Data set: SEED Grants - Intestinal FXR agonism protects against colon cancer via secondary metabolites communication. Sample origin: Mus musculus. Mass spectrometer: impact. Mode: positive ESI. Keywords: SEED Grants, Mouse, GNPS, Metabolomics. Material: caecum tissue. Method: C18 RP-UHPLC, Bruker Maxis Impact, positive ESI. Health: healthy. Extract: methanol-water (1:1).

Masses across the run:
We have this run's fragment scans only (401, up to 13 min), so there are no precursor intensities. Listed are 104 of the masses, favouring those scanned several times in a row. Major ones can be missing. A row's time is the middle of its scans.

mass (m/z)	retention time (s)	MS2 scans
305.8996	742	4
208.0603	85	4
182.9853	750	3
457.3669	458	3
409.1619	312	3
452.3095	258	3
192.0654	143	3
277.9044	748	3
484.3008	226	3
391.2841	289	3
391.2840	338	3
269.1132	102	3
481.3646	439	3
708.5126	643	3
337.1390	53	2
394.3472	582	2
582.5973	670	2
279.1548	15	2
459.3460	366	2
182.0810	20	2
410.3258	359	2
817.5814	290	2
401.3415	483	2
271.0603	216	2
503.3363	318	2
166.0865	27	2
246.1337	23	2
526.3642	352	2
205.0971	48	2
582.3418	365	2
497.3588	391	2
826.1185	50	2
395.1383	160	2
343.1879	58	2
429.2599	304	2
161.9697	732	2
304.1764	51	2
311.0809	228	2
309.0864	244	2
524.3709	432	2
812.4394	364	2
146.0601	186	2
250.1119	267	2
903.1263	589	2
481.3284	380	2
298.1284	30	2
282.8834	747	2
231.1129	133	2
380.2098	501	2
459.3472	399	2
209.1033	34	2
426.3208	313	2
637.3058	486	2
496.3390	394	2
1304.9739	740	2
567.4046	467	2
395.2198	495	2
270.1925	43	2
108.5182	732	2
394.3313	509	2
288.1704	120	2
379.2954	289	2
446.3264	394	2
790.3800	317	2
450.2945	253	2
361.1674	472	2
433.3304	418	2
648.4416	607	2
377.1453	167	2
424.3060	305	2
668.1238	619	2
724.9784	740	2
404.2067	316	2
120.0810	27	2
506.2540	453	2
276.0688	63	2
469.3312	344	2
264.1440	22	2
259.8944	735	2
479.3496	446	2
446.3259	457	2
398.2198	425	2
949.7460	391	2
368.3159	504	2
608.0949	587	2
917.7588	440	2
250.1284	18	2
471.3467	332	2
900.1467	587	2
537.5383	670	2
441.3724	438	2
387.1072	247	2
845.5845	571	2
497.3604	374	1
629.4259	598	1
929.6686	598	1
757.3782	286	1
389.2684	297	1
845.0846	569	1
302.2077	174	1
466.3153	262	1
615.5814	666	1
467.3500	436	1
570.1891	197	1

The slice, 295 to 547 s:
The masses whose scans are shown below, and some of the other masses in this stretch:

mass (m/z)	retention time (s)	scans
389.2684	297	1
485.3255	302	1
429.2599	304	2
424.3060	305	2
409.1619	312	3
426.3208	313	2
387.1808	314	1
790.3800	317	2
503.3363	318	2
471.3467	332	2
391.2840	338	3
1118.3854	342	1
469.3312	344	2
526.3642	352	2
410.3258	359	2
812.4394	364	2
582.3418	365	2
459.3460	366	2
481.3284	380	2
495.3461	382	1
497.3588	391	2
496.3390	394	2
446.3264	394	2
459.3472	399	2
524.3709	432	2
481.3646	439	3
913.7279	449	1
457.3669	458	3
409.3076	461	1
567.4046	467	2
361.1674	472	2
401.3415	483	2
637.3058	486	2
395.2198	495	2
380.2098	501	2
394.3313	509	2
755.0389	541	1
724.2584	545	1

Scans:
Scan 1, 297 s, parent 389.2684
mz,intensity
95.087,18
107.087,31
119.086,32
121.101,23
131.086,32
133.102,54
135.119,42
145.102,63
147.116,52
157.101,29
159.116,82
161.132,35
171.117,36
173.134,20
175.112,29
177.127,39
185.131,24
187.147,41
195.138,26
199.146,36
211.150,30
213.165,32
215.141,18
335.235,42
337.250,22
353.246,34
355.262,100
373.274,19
The ion is C24H37O4+. Class: Steroids and steroid derivatives. A better scan would help confirm this.
Peaks:
195.138 C12H19O2+
177.127 C12H17O+
175.112 C12H15O+
171.117 C13H15+
161.132 C12H17+
159.116 C12H15+
157.101 C12H13+
147.116 C11H15+
145.102 C11H13+
133.102 C10H13+
131.086 C10H11+
121.101 C9H13+
119.086 C9H11+
95.087 C7H11+

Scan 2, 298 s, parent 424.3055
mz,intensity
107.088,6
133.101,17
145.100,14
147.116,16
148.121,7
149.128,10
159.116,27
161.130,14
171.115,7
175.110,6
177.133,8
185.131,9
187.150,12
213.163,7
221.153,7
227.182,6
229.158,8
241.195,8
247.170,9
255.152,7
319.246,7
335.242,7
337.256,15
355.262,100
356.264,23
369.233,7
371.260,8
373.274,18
The ion is C24H42NO5+. A better scan would help confirm this.

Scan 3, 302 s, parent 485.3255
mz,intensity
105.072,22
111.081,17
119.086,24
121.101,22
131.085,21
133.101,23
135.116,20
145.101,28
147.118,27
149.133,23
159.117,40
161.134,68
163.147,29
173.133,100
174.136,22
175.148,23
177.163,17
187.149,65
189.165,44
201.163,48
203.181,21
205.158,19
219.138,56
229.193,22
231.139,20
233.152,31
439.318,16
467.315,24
Ion C30H45O5+, likely [M+H]+ of C30H44O5; structure open. Class: Prenol lipids.
Peaks:
467.315 C30H43O4+
231.139 C15H19O2+
219.138 C14H19O2+
205.158 C14H21O+
201.163 C15H21+
187.149 C14H19+
175.148 C13H19+
173.133 C13H17+
163.147 C12H19+
159.117 C12H15+
149.133 C11H17+
145.101 C11H13+
135.116 C10H15+
133.101 C10H13+
121.101 C9H13+
119.086 C9H11+
111.081 C7H11O+

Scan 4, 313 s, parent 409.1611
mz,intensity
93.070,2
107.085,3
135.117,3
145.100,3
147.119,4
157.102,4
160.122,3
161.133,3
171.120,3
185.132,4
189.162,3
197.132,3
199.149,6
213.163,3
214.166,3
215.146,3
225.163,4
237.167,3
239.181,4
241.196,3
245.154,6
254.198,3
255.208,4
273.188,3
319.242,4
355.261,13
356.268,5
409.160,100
Fragments with one fitting formula: 161.133 C12H17+, 135.117 C10H15+, 107.085 C8H11+, 93.070 C7H9+.

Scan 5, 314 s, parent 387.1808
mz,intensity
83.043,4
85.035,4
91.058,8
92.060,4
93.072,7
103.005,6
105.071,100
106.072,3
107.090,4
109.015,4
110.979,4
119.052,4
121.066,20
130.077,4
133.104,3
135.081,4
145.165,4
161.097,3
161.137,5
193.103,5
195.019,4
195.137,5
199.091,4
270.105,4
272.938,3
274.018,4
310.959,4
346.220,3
Tentative composition C22H27O6+.

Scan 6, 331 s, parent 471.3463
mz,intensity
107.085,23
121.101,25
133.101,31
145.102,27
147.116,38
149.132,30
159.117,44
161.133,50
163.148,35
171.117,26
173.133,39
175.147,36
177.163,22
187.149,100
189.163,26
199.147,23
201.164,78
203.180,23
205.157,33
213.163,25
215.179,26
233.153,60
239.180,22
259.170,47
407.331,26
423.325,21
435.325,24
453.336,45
Ion C30H47O4+, likely [M+H]+ of C30H46O4; structure open. Class: Prenol lipids.
Peaks:
453.336 C30H45O3+
435.325 C30H43O2+
423.325 C29H43O2+
407.331 C29H43O+
259.170 C17H23O2+
239.180 C18H23+
233.153 C15H21O2+
215.179 C16H23+
213.163 C16H21+
203.180 C15H23+
201.164 C15H21+
199.147 C15H19+
189.163 C14H21+
187.149 C14H19+
177.163 C13H21+
173.133 C13H17+
171.117 C13H15+
163.148 C12H19+
161.133 C12H17+
159.117 C12H15+
149.132 C11H17+
145.102 C11H13+
133.101 C10H13+
121.101 C9H13+
107.085 C8H11+

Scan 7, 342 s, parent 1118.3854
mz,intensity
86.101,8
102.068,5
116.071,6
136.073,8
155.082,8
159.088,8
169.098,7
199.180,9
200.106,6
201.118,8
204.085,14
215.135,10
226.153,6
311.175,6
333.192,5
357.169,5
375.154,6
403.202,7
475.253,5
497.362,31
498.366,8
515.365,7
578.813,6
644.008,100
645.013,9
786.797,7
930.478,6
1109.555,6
Fragments with one fitting formula: 155.082 C7H11N2O2+, 116.071 C5H10NO2+.

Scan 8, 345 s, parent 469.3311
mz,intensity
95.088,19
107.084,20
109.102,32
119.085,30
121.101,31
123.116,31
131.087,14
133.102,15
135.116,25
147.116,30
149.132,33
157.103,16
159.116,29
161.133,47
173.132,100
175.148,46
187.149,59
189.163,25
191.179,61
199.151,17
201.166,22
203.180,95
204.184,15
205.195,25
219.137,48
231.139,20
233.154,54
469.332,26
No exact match. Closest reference: 3-O-acetyl-11-hydroxy-beta-boswellic acid, CC(=O)OC1CCC2(C)C(CCC3(C)C2C(O)C=C2C4C(C)C(C)CCC4(C)CCC23C)C1(C)C(=O)O ([M+H-H2O]+ 497.3625), shifted by -28.0313 (-C2H4). Ion formula C30H45O4+. Treat the relationship as a lead only.
Peaks:
469.332 C30H45O4+ precursor
233.154 C15H21O2+
219.137 C14H19O2+
205.195 C15H25+
203.180 C15H23+
191.179 C14H23+
187.149 C14H19+
175.148 C13H19+
173.132 C13H17+
161.133 C12H17+
149.132 C11H17+
135.116 C10H15+
133.102 C10H13+
123.116 C9H15+
121.101 C9H13+
119.085 C9H11+
109.102 C8H13+

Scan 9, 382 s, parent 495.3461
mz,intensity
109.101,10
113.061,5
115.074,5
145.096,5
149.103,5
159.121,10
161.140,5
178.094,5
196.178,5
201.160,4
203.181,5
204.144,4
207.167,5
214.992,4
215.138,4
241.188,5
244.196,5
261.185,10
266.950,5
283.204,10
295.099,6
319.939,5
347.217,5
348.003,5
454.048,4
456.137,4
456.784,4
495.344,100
The ion is C32H47O4+.

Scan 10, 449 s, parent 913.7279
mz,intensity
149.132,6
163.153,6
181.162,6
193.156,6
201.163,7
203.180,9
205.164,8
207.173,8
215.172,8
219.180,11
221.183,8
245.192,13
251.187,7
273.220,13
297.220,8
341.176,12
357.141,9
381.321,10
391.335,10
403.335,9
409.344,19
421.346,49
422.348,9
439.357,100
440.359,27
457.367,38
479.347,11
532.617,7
The ion is C60H97O6+.
Peaks:
457.367 C30H49O3+
439.357 C30H47O2+
421.346 C30H45O+
403.335 C30H43+
391.335 C29H43+
341.176 C21H25O4+
273.220 C19H29O+
203.180 C15H23+
201.163 C15H21+
149.132 C11H17+

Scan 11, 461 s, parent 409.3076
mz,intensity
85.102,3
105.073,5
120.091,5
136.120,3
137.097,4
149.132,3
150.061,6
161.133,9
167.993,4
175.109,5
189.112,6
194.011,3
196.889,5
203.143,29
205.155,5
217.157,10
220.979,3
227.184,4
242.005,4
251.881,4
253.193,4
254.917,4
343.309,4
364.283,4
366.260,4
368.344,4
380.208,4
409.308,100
Fragments with one fitting formula: 161.133 C12H17+, 149.132 C11H17+.

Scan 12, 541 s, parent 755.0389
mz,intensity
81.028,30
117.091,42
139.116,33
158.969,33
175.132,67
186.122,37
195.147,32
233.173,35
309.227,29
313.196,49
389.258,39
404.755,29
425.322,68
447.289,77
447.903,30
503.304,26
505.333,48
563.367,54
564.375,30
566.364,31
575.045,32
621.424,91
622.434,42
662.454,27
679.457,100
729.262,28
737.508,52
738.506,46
Fragments with one fitting formula: 117.091 C6H13O2+.

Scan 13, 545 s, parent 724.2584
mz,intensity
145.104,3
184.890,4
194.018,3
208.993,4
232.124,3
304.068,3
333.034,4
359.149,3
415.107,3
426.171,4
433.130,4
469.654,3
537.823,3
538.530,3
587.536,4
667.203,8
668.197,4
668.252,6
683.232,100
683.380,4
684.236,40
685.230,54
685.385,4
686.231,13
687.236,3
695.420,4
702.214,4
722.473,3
The ion is best explained as C33H37F2N9O6P+.
Peaks:
683.232 C31H34F2N8O6P+
668.252 C30H36FN9O6P+

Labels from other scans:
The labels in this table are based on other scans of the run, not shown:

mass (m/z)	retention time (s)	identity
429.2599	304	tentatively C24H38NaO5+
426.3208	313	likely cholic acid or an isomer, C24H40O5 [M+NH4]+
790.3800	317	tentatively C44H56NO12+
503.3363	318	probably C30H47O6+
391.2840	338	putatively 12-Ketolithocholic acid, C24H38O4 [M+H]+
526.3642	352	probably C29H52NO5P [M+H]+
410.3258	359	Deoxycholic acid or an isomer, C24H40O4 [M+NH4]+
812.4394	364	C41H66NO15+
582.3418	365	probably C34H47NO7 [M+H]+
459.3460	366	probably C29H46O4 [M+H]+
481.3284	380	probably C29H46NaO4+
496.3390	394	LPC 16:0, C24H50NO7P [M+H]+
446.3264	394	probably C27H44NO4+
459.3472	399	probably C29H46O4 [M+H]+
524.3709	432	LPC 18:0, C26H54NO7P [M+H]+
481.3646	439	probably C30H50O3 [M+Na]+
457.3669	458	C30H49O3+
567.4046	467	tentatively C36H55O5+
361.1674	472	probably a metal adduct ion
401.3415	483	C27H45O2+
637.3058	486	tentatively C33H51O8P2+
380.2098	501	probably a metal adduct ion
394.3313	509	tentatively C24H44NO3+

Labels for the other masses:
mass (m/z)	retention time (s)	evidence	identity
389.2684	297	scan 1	probably C24H37O4+
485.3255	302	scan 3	probably C30H44O5 [M+H]+
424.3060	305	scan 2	probably C24H42NO5+
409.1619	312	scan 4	no label
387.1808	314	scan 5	tentatively C22H27O6+
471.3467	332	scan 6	probably C30H46O4 [M+H]+
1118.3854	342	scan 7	no label
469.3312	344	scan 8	C30H45O4+
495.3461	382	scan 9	probably C32H47O4+
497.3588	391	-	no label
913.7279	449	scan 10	C60H97O6+
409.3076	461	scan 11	no label
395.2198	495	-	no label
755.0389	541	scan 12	no label
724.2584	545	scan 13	C33H37F2N9O6P+